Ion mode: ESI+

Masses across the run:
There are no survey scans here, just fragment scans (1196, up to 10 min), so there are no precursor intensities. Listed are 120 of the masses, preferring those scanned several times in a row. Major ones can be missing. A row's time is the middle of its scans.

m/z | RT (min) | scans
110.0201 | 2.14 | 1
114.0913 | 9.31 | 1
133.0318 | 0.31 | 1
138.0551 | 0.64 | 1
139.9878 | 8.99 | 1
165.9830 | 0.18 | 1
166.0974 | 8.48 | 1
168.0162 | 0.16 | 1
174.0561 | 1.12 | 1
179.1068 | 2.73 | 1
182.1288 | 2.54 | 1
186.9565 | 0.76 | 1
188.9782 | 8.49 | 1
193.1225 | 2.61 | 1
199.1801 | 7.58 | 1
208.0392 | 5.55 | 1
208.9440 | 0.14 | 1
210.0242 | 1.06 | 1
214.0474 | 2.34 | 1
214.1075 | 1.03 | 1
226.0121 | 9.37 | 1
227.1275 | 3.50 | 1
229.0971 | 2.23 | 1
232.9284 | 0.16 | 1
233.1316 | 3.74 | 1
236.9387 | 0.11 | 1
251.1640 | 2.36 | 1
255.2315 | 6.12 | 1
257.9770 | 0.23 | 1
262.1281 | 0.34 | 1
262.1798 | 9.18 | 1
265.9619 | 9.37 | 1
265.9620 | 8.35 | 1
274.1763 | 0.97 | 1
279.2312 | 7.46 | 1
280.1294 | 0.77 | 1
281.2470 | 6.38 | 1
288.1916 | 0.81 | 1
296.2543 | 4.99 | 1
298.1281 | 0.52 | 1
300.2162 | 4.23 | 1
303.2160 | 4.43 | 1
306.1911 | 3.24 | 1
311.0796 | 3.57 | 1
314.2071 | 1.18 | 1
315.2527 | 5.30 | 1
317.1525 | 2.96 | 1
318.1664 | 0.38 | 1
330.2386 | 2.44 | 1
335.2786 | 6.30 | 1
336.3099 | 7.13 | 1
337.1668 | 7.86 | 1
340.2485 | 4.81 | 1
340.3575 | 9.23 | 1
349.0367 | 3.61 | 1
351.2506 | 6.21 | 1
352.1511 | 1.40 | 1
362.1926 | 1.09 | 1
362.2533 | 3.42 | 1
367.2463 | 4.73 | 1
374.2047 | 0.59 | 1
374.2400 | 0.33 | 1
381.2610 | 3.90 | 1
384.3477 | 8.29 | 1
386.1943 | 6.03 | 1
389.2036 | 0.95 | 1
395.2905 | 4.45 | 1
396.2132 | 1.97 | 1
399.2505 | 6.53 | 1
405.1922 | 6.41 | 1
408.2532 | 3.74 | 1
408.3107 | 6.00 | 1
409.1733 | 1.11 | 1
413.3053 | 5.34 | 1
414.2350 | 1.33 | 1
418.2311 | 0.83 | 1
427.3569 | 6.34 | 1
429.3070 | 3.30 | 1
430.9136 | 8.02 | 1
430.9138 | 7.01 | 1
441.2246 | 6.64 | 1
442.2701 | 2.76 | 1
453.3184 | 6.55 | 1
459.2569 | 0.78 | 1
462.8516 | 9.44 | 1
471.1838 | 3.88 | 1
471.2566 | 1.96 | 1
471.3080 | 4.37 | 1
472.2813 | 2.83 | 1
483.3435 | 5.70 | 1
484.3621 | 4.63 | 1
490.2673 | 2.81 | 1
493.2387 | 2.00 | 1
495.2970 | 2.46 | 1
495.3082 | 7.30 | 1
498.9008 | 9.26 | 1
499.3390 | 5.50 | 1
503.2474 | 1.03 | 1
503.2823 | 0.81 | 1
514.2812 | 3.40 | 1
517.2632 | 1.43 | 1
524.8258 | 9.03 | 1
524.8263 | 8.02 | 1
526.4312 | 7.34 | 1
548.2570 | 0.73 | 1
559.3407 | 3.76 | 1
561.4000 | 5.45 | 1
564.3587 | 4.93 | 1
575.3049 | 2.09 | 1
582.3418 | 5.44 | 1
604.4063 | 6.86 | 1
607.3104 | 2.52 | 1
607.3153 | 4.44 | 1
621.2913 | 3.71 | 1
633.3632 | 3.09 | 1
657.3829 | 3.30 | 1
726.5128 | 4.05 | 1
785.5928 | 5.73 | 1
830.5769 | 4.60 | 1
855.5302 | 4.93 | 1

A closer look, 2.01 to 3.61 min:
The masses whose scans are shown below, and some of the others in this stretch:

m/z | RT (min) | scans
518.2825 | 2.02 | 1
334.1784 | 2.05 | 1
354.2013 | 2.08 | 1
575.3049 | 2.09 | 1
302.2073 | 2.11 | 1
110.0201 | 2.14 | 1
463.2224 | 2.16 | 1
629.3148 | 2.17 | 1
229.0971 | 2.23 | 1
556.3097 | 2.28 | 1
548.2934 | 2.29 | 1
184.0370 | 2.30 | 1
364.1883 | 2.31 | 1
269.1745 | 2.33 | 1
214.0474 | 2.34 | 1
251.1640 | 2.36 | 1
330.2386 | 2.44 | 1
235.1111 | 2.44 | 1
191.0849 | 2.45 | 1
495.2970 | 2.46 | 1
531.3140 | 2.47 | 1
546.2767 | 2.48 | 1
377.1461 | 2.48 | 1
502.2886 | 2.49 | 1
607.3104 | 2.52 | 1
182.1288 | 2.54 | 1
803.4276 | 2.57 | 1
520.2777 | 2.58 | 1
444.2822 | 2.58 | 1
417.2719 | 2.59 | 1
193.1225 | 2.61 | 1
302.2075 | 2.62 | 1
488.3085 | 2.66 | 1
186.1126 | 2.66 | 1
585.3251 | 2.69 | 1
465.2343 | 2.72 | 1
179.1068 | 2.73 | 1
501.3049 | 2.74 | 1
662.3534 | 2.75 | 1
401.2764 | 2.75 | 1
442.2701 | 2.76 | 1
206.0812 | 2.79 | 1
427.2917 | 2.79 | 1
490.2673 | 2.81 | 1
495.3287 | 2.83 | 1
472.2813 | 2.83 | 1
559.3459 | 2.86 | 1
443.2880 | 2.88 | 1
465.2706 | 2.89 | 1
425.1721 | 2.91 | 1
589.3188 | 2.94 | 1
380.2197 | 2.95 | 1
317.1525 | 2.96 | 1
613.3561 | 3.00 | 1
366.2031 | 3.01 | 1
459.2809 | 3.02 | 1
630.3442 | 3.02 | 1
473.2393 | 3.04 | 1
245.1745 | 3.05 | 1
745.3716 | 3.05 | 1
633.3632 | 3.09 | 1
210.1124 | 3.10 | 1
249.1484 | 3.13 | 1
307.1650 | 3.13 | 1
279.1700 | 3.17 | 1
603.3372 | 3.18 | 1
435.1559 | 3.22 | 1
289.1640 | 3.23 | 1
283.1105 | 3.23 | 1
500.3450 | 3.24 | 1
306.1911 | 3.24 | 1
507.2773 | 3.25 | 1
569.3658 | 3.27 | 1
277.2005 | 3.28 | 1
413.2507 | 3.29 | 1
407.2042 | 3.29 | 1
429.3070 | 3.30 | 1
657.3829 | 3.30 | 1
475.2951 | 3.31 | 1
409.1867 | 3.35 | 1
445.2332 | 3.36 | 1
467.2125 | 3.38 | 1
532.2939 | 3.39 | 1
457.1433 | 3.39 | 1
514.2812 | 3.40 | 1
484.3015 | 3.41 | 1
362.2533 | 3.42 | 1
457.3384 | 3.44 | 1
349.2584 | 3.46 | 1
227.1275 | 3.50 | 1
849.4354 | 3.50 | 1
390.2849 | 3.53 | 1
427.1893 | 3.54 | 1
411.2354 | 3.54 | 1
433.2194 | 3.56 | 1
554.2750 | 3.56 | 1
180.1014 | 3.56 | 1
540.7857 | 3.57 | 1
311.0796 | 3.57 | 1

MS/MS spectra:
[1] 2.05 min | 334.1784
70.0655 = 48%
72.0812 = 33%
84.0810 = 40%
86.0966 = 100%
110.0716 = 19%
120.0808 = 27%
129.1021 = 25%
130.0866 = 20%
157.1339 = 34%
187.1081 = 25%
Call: Ion C14H28N3O4S+, likely [M+H]+ of C14H27N3O4S; structure open. Estimated probability 0.94.
Peak formulas, by exact mass: 70.0655 C4H8N+ | 72.0812 C4H10N+ | 84.0810 C5H10N+ | 86.0966 C5H12N+ | 110.0716 C5H8N3+ | 120.0808 C8H10N+ | 129.1021 C6H13N2O+ | 130.0866 C6H12NO2+ | 157.1339 C8H17N2O+ | 187.1081 C8H15N2O3+

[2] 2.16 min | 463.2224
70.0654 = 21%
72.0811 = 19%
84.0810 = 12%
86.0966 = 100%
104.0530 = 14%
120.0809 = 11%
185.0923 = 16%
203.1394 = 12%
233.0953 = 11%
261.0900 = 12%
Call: Fragments with one fitting formula: 120.0809 C8H10N+, 86.0966 C5H12N+, 84.0810 C5H10N+, 72.0811 C4H10N+, 70.0654 C4H8N+. Candidate ion formulas, none certain: C27H31N2O5+, score 0.47. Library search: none.

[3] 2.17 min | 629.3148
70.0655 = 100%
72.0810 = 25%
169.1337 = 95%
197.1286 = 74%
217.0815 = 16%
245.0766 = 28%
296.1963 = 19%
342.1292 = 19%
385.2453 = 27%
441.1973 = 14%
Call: Ion C27H45N6O11+, likely [M+H]+ of C27H44N6O11; structure open. Estimated probability 0.98. Class: Polypeptides.
Structure candidates for C27H44N6O11 [M+H]+, most likely first: CC(NC(=O)C(NC(=O)C(NC(=O)C1CCCN1C(=O)C(CCC(=O)O)NC(=O)C(N)CC(=O)O)C(C)C)C(C)C)C(=O)O (in silico) (13%) | something else (87%)
Peak formulas, by exact mass: 70.0655 C4H8N+ | 72.0810 C4H10N+ | 169.1337 C9H17N2O+ | 197.1286 C10H17N2O2+ | 217.0815 C8H13N2O5+ | 245.0766 C9H13N2O6+ | 296.1963 C15H26N3O3+ | 441.1973 C19H29N4O8+

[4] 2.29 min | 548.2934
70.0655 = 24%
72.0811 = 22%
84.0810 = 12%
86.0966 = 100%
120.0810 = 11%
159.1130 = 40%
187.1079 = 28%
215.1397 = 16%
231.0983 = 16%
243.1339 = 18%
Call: Ion C23H42N5O10+, likely [M+H]+ of C23H41N5O10; structure open. Estimated probability 0.90.
Structure candidates for C23H41N5O10 [M+H]+, most likely first: CC(C)CC(NC(=O)C(NC(=O)C(N)CO)C(C)C)C(=O)NC(CCC(=O)O)C(=O)NC(C(=O)O)C(C)O (in silico) (14%) | something else (86%)
Peak formulas, by exact mass: 70.0655 C4H8N+ | 72.0811 C4H10N+ | 84.0810 C5H10N+ | 86.0966 C5H12N+ | 120.0810 C8H10N+ | 159.1130 C7H15N2O2+ | 187.1079 C8H15N2O3+ | 215.1397 C10H19N2O3+ | 231.0983 C9H15N2O5+ | 243.1339 C11H19N2O4+

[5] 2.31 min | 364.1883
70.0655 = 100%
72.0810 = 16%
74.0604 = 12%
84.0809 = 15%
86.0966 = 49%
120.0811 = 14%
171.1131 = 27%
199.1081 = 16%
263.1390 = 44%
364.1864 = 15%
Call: Likely Thr-Pro-Phe, CC(O)C(N)C(=O)N1CCCC1C(=O)NC(Cc1ccccc1)C(=O)O or a close isomer (C18H25N3O5, [M+H]+). Estimated probability 0.72. Class: Polypeptides.
Peak formulas, by exact mass: 70.0655 C4H8N+ | 72.0810 C4H10N+ | 74.0604 C3H8NO+ | 84.0809 C5H10N+ | 86.0966 C5H12N+ | 120.0811 C8H10N+ | 171.1131 C8H15N2O2+ | 199.1081 C9H15N2O3+ | 263.1390 C14H19N2O3+ | 364.1864 precursor

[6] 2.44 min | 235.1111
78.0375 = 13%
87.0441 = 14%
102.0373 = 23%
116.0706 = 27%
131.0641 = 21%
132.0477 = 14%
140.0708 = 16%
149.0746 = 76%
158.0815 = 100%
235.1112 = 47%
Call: Ion C9H19N2O3S+, likely [M+H]+ of C9H18N2O3S; structure open. Estimated probability 0.94.
Structure candidates for C9H18N2O3S [M+H]+, most likely first: CC(O)CC(=O)NCCC(=O)NCCS (in silico) (13%) | something else (87%)
Peak formulas, by exact mass: 78.0375 C2H8NS+ | 87.0441 C4H7O2+ | 102.0373 C4H8NS+ | 116.0706 C5H10NO2+ | 131.0641 C5H11N2S+ | 132.0477 C5H10NOS+ | 140.0708 C7H10NO2+ | 149.0746 C5H13N2OS+ loss of C4H6O2 | 158.0815 C7H12NO3+ loss of C2H7NS | 235.1112 precursor

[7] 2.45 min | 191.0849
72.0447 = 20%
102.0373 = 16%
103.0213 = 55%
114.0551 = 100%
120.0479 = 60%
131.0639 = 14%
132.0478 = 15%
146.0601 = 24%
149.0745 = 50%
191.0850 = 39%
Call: Composition C7H15N2O2S+; not identified further. Estimated probability 1.00. Class: Carboxylic acids and derivatives.
Peak formulas, by exact mass: 72.0447 C3H6NO+ | 102.0373 C4H8NS+ loss of C3H7NO2 | 103.0213 C4H7OS+ loss of C3H8N2O | 114.0551 C5H8NO2+ loss of C2H7NS | 120.0479 C4H10NOS+ loss of C3H5NO | 131.0639 C5H11N2S+ loss of C2H4O2 | 132.0478 C5H10NOS+ loss of C2H5NO | 149.0745 C5H13N2OS+ loss of C2H2O | 191.0850 precursor

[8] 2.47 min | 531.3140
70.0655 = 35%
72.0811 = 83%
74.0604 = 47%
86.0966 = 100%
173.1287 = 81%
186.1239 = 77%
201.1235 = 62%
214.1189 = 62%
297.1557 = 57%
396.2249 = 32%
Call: Ion C23H43N6O8+, likely [M+H]+ of C23H42N6O8; structure open. Estimated probability 0.98. Class: Carboxylic acids and derivatives.
Structure candidates for C23H42N6O8 [M+H]+, most likely first: CC(C)C(NC(=O)C(NC(=O)C(NC(=O)C(NC(=O)C(N)CC(N)=O)C(C)C)C(C)O)C(C)C)C(=O)O (in silico) (11%) | something else (89%)
Peak formulas, by exact mass: 70.0655 C4H8N+ | 72.0811 C4H10N+ | 74.0604 C3H8NO+ | 86.0966 C5H12N+ | 173.1287 C8H17N2O2+ | 186.1239 C8H16N3O2+ | 201.1235 C9H17N2O3+ | 214.1189 C9H16N3O3+ | 396.2249 C18H30N5O5+

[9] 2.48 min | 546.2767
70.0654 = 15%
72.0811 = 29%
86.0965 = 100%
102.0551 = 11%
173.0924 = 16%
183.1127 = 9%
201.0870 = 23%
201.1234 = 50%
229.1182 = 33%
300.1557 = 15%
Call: Ion C23H40N5O10+, likely [M+H]+ of C23H39N5O10; structure open. Estimated probability 0.98.
Peak formulas, by exact mass: 70.0654 C4H8N+ | 72.0811 C4H10N+ | 86.0965 C5H12N+ | 102.0551 C4H8NO2+ | 173.0924 C7H13N2O3+ | 183.1127 C9H15N2O2+ | 201.0870 C8H13N2O4+ | 201.1234 C9H17N2O3+ | 229.1182 C10H17N2O4+ | 300.1557 C13H22N3O5+

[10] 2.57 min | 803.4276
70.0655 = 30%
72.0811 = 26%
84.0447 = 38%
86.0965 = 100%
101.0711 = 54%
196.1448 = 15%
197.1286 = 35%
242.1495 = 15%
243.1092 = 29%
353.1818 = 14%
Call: Fragments with one fitting formula: 101.0711 C4H9N2O+, 86.0965 C5H12N+, 84.0447 C4H6NO+, 72.0811 C4H10N+, 70.0655 C4H8N+. Formula: undetermined. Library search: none.

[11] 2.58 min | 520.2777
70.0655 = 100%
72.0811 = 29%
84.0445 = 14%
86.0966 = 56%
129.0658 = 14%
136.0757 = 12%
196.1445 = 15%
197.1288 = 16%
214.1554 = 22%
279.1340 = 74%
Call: Composition C25H38N5O7+; not identified further. Estimated probability 1.00.
Peak formulas, by exact mass: 70.0655 C4H8N+ | 72.0811 C4H10N+ | 84.0445 C4H6NO+ | 86.0966 C5H12N+ | 129.0658 C5H9N2O2+ | 136.0757 C8H10NO+ | 196.1445 C10H18N3O+ | 197.1288 C10H17N2O2+ | 214.1554 C10H20N3O2+ | 279.1340 C14H19N2O4+

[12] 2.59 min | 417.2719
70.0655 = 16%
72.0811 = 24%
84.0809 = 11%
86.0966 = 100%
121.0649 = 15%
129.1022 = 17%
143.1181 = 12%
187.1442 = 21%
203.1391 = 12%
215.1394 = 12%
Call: Ion C19H37N4O6+, likely [M+H]+ of C19H36N4O6; structure open. Estimated probability 0.87. Class: Polypeptides.
Peak formulas, by exact mass: 70.0655 C4H8N+ | 72.0811 C4H10N+ | 84.0809 C5H10N+ | 86.0966 C5H12N+ | 121.0649 C8H9O+ | 129.1022 C6H13N2O+ | 143.1181 C7H15N2O+ | 187.1442 C9H19N2O2+ | 203.1391 C9H19N2O3+ | 215.1394 C10H19N2O3+

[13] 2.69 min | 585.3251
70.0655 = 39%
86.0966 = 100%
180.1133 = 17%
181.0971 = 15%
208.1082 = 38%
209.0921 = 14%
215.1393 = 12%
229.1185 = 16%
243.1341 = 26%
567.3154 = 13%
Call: Ion C26H45N6O9+, likely [M+H]+ of C26H44N6O9; structure open. Estimated probability 0.96. Class: Polypeptides.
Structure candidates for C26H44N6O9 [M+H]+, most likely first: CC(C)CC(NC(=O)C1CCCN1C(=O)C(N)CCC(N)=O)C(=O)NC(CCC(=O)O)C(=O)NC(C(=O)O)C(C)C (in silico) (15%) | something else (85%)
Peak formulas, by exact mass: 70.0655 C4H8N+ | 86.0966 C5H12N+ | 180.1133 C9H14N3O+ | 181.0971 C9H13N2O2+ | 208.1082 C10H14N3O2+ | 209.0921 C10H13N2O3+ | 215.1393 C10H19N2O3+ | 229.1185 C10H17N2O4+ | 243.1341 C11H19N2O4+ | 567.3154 C26H43N6O8+ loss of H2O

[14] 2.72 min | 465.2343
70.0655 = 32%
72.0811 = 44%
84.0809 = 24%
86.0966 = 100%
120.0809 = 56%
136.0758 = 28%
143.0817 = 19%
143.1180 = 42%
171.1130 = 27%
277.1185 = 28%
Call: Ion C22H33N4O7+, likely [M+H]+ of C22H32N4O7; structure open. Estimated probability 0.95. Class: Polypeptides.
Structure candidates for C22H32N4O7 [M+H]+, most likely first: CCC(C)C(NC(=O)CN)C(=O)NC(CCC(=O)O)C(=O)NC(Cc1ccccc1)C(=O)O (in silico) (6%) | CC(C)CC(NC(=O)CN)C(=O)NC(CCC(=O)O)C(=O)NC(Cc1ccccc1)C(=O)O (in silico) (4%) | something else (90%)
Peak formulas, by exact mass: 70.0655 C4H8N+ | 72.0811 C4H10N+ | 84.0809 C5H10N+ | 86.0966 C5H12N+ | 120.0809 C8H10N+ | 136.0758 C8H10NO+ | 143.0817 C6H11N2O2+ | 143.1180 C7H15N2O+ | 171.1130 C8H15N2O2+ | 277.1185 C14H17N2O4+

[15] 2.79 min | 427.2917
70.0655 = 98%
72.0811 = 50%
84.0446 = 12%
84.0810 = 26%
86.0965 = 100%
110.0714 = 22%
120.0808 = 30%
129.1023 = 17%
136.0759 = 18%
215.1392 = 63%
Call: Ion C21H39N4O5+, likely [M+H]+ of C21H38N4O5; structure open. Estimated probability 0.97. Class: Polypeptides.
Peak formulas, by exact mass: 70.0655 C4H8N+ | 72.0811 C4H10N+ | 84.0446 C4H6NO+ | 84.0810 C5H10N+ | 86.0965 C5H12N+ | 110.0714 C5H8N3+ | 120.0808 C8H10N+ | 129.1023 C6H13N2O+ | 136.0759 C8H10NO+ | 215.1392 C10H19N2O3+

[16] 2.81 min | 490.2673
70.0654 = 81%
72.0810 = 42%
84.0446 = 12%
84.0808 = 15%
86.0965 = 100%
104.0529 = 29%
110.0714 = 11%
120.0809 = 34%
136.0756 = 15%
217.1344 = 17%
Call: Ion C24H36N5O6+, likely [M+H]+ of C24H35N5O6; structure open. Estimated probability 0.96.
Structure candidates for C24H35N5O6 [M+H]+, most likely first: CC(C)CC(N)C(=O)N1CCCC1C(=O)NC(Cc1ccccc1)C(=O)NC(CC(N)=O)C(=O)O (in silico) (9%) | CCC(C)C(N)C(=O)N1CCCC1C(=O)NC(Cc1ccccc1)C(=O)NC(CC(N)=O)C(=O)O (in silico) (6%) | something else (85%)
Peak formulas, by exact mass: 70.0654 C4H8N+ | 72.0810 C4H10N+ | 84.0446 C4H6NO+ | 84.0808 C5H10N+ | 86.0965 C5H12N+ | 110.0714 C5H8N3+ | 120.0809 C8H10N+ | 136.0756 C8H10NO+ | 217.1344 C13H17N2O+

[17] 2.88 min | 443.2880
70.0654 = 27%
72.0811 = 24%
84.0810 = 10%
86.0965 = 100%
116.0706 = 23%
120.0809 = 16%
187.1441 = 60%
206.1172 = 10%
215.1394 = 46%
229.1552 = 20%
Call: Ion C21H39N4O6+, likely [M+H]+ of C21H38N4O6; structure open. Estimated probability 0.97.
Structure candidates for C21H38N4O6 [M+H]+, most likely first: CCC(C)C(NC(=O)C(N)C(C)O)C(=O)NC(C(=O)N1CCCC1C(=O)O)C(C)CC (in silico) (7%) | CCC(C)C(NC(=O)C(N)C(C)O)C(=O)NC(CC(C)C)C(=O)N1CCCC1C(=O)O (in silico) (4%) | something else (89%)
Peak formulas, by exact mass: 70.0654 C4H8N+ | 72.0811 C4H10N+ | 84.0810 C5H10N+ | 86.0965 C5H12N+ | 116.0706 C5H10NO2+ | 120.0809 C8H10N+ | 187.1441 C9H19N2O2+ | 206.1172 C12H16NO2+ | 215.1394 C10H19N2O3+ | 229.1552 C11H21N2O3+

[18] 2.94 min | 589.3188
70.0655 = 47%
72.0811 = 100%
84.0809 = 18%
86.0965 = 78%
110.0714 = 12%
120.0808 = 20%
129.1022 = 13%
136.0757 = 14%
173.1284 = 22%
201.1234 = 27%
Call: Fragments with one fitting formula: 120.0808 C8H10N+, 110.0714 C5H8N3+, 86.0965 C5H12N+, 84.0809 C5H10N+, 72.0811 C4H10N+, 70.0655 C4H8N+. Candidate ion formulas, none certain: C25H45N6O10+, score 0.14. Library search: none.

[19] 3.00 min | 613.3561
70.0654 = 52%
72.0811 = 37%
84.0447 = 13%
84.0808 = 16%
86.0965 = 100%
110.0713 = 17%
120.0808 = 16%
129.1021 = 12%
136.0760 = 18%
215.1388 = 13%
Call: Tentative composition C28H49N6O9+. Estimated probability 0.69.
Peak formulas, by exact mass: 70.0654 C4H8N+ | 72.0811 C4H10N+ | 84.0447 C4H6NO+ | 84.0808 C5H10N+ | 86.0965 C5H12N+ | 110.0713 C5H8N3+ | 120.0808 C8H10N+ | 129.1021 C6H13N2O+ | 136.0760 C8H10NO+ | 215.1388 C10H19N2O3+

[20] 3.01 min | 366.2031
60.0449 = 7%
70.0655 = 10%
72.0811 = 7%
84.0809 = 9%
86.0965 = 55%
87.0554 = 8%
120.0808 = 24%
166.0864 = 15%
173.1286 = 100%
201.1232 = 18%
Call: Tentatively Ser-Leu-Phe, CC(C)CC(NC(=O)C(N)CO)C(=O)NC(Cc1ccccc1)C(=O)O or a related isomer (C18H27N3O5, [M+H]+). Estimated probability 0.53. Class: Polypeptides.
Structure candidates for C18H27N3O5 [M+H]+, most likely first: Ser-Leu-Phe, CC(C)CC(NC(=O)C(N)CO)C(=O)NC(Cc1ccccc1)C(=O)O (26%) | Ser-Ile-Phe, CCC(C)C(NC(=O)C(N)CO)C(=O)NC(Cc1ccccc1)C(=O)O (7%) | something else (67%)
Peak formulas, by exact mass: 60.0449 C2H6NO+ | 70.0655 C4H8N+ | 72.0811 C4H10N+ | 84.0809 C5H10N+ | 86.0965 C5H12N+ | 87.0554 C3H7N2O+ | 120.0808 C8H10N+ | 166.0864 C9H12NO2+ | 173.1286 C8H17N2O2+ | 201.1232 C9H17N2O3+

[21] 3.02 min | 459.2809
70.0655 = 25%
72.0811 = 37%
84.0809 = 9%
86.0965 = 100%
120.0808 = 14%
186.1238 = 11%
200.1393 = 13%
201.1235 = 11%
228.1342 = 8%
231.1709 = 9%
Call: Tentative composition C21H39N4O7+. Estimated probability 0.70.
Peak formulas, by exact mass: 70.0655 C4H8N+ | 72.0811 C4H10N+ | 84.0809 C5H10N+ | 86.0965 C5H12N+ | 120.0808 C8H10N+ | 186.1238 C8H16N3O2+ | 200.1393 C9H18N3O2+ | 201.1235 C9H17N2O3+ | 228.1342 C10H18N3O3+ | 231.1709 C11H23N2O3+

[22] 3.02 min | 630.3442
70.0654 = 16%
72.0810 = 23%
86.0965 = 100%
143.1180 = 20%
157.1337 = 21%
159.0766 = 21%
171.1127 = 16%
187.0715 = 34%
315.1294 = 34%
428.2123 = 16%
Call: Ion C27H48N7O10+, likely [M+H]+ of C27H47N7O10; structure open. Estimated probability 0.91.
Peak formulas, by exact mass: 70.0654 C4H8N+ | 72.0810 C4H10N+ | 86.0965 C5H12N+ | 143.1180 C7H15N2O+ | 157.1337 C8H17N2O+ | 159.0766 C6H11N2O3+ | 171.1127 C8H15N2O2+ | 187.0715 C7H11N2O4+

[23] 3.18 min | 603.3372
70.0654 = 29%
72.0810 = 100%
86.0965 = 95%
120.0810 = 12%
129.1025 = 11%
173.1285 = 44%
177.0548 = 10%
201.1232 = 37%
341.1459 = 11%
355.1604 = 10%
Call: Fragments with one fitting formula: 129.1025 C6H13N2O+, 120.0810 C8H10N+, 86.0965 C5H12N+, 72.0810 C4H10N+, 70.0654 C4H8N+. Formula: undetermined. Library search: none.

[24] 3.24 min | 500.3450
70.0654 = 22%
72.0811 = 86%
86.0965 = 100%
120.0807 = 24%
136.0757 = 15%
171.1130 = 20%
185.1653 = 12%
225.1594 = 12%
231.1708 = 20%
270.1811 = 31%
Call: Ion C24H46N5O6+, likely [M+H]+ of C24H45N5O6; structure open. Estimated probability 0.99. Class: Polypeptides.
Peak formulas, by exact mass: 70.0654 C4H8N+ | 72.0811 C4H10N+ | 86.0965 C5H12N+ | 120.0807 C8H10N+ | 136.0757 C8H10NO+ | 171.1130 C8H15N2O2+ | 185.1653 C10H21N2O+ | 225.1594 C12H21N2O2+ | 231.1708 C11H23N2O3+ | 270.1811 C13H24N3O3+

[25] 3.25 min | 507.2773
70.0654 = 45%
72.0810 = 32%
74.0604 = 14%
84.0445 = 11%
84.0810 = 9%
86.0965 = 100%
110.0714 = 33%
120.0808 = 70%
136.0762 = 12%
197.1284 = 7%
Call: Composition C25H39N4O7+; not identified further. Estimated probability 0.98.
Peak formulas, by exact mass: 70.0654 C4H8N+ | 72.0810 C4H10N+ | 74.0604 C3H8NO+ | 84.0445 C4H6NO+ | 84.0810 C5H10N+ | 86.0965 C5H12N+ | 110.0714 C5H8N3+ | 120.0808 C8H10N+ | 136.0762 C8H10NO+ | 197.1284 C10H17N2O2+

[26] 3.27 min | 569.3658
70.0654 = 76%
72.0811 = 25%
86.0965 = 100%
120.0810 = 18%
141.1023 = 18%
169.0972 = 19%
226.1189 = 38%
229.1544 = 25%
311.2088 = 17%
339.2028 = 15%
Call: Fragments with one fitting formula: 141.1023 C7H13N2O+, 120.0810 C8H10N+, 86.0965 C5H12N+, 72.0811 C4H10N+, 70.0654 C4H8N+. Candidate ion formulas, none certain: C27H49N6O7+, score 0.26. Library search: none.

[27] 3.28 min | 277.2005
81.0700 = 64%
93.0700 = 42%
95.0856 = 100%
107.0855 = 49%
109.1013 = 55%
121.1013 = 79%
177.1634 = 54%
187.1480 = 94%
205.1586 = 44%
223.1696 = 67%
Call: Ion C14H29O5+, likely [M+H]+ of C14H28O5; structure open. Estimated probability 1.00.
Peak formulas, by exact mass: 81.0700 C6H9+ | 93.0700 C7H9+ | 95.0856 C7H11+ | 107.0855 C8H11+ | 109.1013 C8H13+ | 121.1013 C9H13+ | 177.1634 C13H21+ | 187.1480 C14H19+ | 205.1586 C14H21O+ | 223.1696 C14H23O2+ loss of 3 H2O

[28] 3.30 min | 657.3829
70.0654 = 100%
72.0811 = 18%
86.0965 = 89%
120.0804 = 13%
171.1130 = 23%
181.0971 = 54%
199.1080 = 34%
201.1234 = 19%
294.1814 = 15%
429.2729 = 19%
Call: Tentative composition C30H53N6O10+. This ion alone may not settle the call. Estimated probability 0.54.
Peak formulas, by exact mass: 70.0654 C4H8N+ | 72.0811 C4H10N+ | 86.0965 C5H12N+ | 120.0804 C8H10N+ | 171.1130 C8H15N2O2+ | 181.0971 C9H13N2O2+ | 199.1080 C9H15N2O3+ | 201.1234 C9H17N2O3+ | 294.1814 C15H24N3O3+

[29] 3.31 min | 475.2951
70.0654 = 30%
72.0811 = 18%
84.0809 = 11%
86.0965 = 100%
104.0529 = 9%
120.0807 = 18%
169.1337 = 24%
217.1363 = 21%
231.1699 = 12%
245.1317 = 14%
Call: Ion C22H43N4O5S+, likely [M+H]+ of C22H42N4O5S; structure open. Estimated probability 0.96.
Peak formulas, by exact mass: 70.0654 C4H8N+ | 72.0811 C4H10N+ | 84.0809 C5H10N+ | 86.0965 C5H12N+ | 104.0529 C4H10NS+ | 120.0807 C8H10N+ | 169.1337 C9H17N2O+ | 217.1363 C10H21N2OS+ | 231.1699 C11H23N2O3+

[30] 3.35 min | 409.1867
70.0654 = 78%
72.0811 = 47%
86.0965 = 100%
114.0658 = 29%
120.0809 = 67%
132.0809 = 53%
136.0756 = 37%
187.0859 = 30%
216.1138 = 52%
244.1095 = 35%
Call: Composition C22H25N4O4+; not identified further. Estimated probability 0.93. Class: Carboxylic acids and derivatives. A better scan would help confirm this.
Peak formulas, by exact mass: 70.0654 C4H8N+ | 72.0811 C4H10N+ | 86.0965 C5H12N+ | 114.0658 C4H8N3O+ | 120.0809 C8H10N+ | 132.0809 C9H10N+ | 136.0756 C8H10NO+ | 187.0859 C11H11N2O+ | 216.1138 C12H14N3O+

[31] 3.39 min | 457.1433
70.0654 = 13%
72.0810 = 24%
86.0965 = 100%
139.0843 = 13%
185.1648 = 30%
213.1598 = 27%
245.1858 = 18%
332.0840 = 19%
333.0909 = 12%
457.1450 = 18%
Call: Fragments with one fitting formula: 86.0965 C5H12N+, 72.0810 C4H10N+, 70.0654 C4H8N+. Formula: undetermined. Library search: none.

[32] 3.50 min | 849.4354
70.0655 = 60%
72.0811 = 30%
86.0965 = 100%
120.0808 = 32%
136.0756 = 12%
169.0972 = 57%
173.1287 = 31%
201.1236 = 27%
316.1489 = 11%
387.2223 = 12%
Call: Composition C39H61N8O13+; not identified further. Estimated probability 0.95. Class: Polypeptides.
Peak formulas, by exact mass: 70.0655 C4H8N+ | 72.0811 C4H10N+ | 86.0965 C5H12N+ | 120.0808 C8H10N+ | 136.0756 C8H10NO+ | 169.0972 C8H13N2O2+ | 173.1287 C8H17N2O2+ | 201.1236 C9H17N2O3+

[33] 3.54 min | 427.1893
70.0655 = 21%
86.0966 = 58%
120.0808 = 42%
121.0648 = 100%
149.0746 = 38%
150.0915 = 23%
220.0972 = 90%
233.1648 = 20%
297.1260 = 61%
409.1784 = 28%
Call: Ion C20H31N2O6S+, likely [M+H]+ of C20H30N2O6S; structure open. A better scan would help confirm this. Estimated probability 0.89.
Peak formulas, by exact mass: 70.0655 C4H8N+ | 86.0966 C5H12N+ | 120.0808 C8H10N+ | 121.0648 C8H9O+ | 149.0746 C5H13N2OS+ | 150.0915 C9H12NO+ | 220.0972 C12H14NO3+ | 233.1648 C14H21N2O+ | 297.1260 C14H21N2O3S+ | 409.1784 C20H29N2O5S+ loss of H2O

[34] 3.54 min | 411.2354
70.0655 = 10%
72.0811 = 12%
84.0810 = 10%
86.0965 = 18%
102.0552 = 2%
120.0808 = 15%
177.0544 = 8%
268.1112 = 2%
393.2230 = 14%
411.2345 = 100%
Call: Fragments with one fitting formula: 120.0808 C8H10N+, 102.0552 C4H8NO2+, 86.0965 C5H12N+, 84.0810 C5H10N+, 72.0811 C4H10N+, 70.0655 C4H8N+. Candidate ion formulas, none certain: C17H35N2O9+, score 0.16. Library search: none.

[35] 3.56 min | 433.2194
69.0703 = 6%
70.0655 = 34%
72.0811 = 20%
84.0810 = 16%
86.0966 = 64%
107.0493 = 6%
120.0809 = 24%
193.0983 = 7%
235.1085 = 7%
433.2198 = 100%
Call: Fragments with one fitting formula: 120.0809 C8H10N+, 107.0493 C7H7O+, 86.0966 C5H12N+, 84.0810 C5H10N+, 72.0811 C4H10N+, 70.0655 C4H8N+, 69.0703 C5H9+. Candidate ion formulas, none certain: C19H33N2O9+, score 0.29. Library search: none.

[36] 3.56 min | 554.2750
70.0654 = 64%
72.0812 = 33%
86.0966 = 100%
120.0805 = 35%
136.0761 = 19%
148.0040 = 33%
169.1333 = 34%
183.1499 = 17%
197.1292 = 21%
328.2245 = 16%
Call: Ion C26H45NNaO8S+, likely [M+Na]+ of C26H45NO8S; structure open. This ion alone may not settle the call. Estimated probability 0.76.
Peak formulas, by exact mass: 70.0654 C4H8N+ | 72.0812 C4H10N+ | 86.0966 C5H12N+ | 120.0805 C8H10N+ | 136.0761 C8H10NO+ | 328.2245 C19H31NNaO2+

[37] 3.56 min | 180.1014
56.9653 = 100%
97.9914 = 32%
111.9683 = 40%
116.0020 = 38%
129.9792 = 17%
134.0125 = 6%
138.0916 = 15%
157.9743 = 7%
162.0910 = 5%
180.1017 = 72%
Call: Tentative composition C10H14NO2+. A better scan would help confirm this. Much of the strong signal is not assigned to this ion.

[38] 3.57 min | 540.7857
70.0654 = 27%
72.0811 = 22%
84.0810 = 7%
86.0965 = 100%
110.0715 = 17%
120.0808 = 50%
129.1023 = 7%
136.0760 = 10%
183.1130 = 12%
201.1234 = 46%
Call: Fragments with one fitting formula: 136.0760 C8H10NO+, 129.1023 C6H13N2O+, 120.0808 C8H10N+, 86.0965 C5H12N+, 84.0810 C5H10N+, 72.0811 C4H10N+, 70.0654 C4H8N+. Formula: undetermined. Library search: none.

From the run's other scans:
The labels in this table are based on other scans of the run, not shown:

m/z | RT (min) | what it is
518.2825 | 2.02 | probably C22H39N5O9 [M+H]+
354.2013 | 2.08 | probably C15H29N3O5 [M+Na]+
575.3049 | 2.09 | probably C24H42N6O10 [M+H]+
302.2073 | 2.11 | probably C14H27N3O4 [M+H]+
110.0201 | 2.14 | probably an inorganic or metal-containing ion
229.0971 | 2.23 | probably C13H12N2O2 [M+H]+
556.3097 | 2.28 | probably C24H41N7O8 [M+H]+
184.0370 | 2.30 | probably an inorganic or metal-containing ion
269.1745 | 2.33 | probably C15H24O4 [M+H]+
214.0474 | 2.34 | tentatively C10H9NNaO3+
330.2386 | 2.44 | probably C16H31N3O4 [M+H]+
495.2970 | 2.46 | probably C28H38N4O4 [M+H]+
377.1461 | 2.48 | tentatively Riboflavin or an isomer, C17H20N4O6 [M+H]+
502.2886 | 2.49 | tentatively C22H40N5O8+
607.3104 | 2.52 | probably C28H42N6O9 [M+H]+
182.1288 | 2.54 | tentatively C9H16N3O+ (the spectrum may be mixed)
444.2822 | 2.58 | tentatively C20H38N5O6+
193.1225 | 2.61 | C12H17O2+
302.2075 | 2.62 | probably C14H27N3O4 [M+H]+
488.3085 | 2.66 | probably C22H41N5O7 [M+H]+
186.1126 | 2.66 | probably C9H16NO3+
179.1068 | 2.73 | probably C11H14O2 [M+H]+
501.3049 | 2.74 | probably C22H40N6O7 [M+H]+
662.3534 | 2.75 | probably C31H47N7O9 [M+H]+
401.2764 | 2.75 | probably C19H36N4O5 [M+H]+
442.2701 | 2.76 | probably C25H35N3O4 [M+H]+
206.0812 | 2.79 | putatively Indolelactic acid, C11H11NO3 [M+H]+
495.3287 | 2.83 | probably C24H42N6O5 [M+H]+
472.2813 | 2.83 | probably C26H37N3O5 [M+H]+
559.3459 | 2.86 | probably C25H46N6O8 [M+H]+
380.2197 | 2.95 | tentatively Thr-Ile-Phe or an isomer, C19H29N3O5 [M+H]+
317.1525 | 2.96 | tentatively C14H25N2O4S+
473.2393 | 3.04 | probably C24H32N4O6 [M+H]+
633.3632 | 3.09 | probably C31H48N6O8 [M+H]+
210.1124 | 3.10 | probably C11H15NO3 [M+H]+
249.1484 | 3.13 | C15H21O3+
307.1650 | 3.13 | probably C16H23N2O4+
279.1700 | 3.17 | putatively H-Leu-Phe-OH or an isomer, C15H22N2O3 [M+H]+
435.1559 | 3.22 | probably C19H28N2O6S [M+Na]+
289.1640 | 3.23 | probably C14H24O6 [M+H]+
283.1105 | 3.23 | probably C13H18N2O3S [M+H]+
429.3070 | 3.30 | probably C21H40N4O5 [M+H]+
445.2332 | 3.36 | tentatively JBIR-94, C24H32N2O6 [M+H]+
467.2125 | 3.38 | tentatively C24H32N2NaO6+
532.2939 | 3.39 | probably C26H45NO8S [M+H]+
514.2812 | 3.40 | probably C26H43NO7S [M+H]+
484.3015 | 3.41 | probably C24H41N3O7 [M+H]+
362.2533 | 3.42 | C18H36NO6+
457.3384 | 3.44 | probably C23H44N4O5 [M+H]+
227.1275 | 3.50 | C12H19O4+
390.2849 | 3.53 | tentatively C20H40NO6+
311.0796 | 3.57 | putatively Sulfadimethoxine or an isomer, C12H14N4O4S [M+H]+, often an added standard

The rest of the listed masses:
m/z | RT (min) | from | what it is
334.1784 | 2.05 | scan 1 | probably C14H27N3O4S [M+H]+
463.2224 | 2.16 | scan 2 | no label
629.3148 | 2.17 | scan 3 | probably C27H44N6O11 [M+H]+
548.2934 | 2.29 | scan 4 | probably C23H41N5O10 [M+H]+
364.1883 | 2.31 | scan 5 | likely Thr-Pro-Phe or an isomer, C18H25N3O5 [M+H]+
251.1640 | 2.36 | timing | probably [M+H-H2O]+ of the molecule that gives 269.1745 (C15H24O4)
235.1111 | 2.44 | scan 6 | probably C9H18N2O3S [M+H]+
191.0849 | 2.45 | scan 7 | C7H15N2O2S+
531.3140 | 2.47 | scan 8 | probably C23H42N6O8 [M+H]+
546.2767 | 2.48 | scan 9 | probably C23H39N5O10 [M+H]+
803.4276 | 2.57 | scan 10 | no label
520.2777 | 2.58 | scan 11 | C25H38N5O7+
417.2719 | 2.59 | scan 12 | probably C19H36N4O6 [M+H]+
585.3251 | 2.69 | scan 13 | probably C26H44N6O9 [M+H]+
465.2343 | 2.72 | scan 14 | probably C22H32N4O7 [M+H]+
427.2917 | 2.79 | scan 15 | probably C21H38N4O5 [M+H]+
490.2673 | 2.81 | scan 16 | probably C24H35N5O6 [M+H]+
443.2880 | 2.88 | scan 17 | probably C21H38N4O6 [M+H]+
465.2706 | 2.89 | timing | probably [M+Na]+ of the molecule that gives 443.2880 (C21H38N4O6)
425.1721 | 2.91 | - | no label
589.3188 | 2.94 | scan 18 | no label
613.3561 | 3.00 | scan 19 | tentatively C28H49N6O9+
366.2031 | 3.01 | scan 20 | tentatively Ser-Leu-Phe or an isomer, C18H27N3O5 [M+H]+
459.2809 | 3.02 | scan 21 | tentatively C21H39N4O7+
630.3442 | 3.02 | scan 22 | probably C27H47N7O10 [M+H]+
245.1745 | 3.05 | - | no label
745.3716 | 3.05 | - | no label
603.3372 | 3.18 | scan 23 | no label
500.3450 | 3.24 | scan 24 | probably C24H45N5O6 [M+H]+
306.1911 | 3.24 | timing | probably [M+NH4]+ of the molecule that gives 289.1640 (C14H24O6)
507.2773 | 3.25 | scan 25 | C25H39N4O7+
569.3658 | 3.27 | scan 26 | no label
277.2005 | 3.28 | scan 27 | probably C14H28O5 [M+H]+
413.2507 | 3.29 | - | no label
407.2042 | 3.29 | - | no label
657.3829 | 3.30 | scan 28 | tentatively C30H53N6O10+
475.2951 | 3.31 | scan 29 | probably C22H42N4O5S [M+H]+
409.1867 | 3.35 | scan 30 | probably C22H25N4O4+
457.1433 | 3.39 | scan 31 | no label
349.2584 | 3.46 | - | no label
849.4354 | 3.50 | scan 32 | C39H61N8O13+
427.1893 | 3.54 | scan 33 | probably C20H30N2O6S [M+H]+
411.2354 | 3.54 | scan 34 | no label
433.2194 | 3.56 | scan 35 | no label
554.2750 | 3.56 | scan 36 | probably C26H45NO8S [M+Na]+
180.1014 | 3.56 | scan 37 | tentatively C10H14NO2+ (the spectrum may be mixed)
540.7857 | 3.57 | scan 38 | no label

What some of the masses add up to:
- At 2.33 min, 2 masses probably come from one molecule, C15H24O4: 269.1745 [M+H]+ and 251.1640 [M+H-H2O]+.
- At 2.88 min, 2 masses probably come from one molecule, C21H38N4O6: 443.2880 [M+H]+ and 465.2706 [M+Na]+.
- At 3.23 min, 2 masses probably come from one molecule, C14H24O6: 289.1640 [M+H]+ and 306.1911 [M+NH4]+.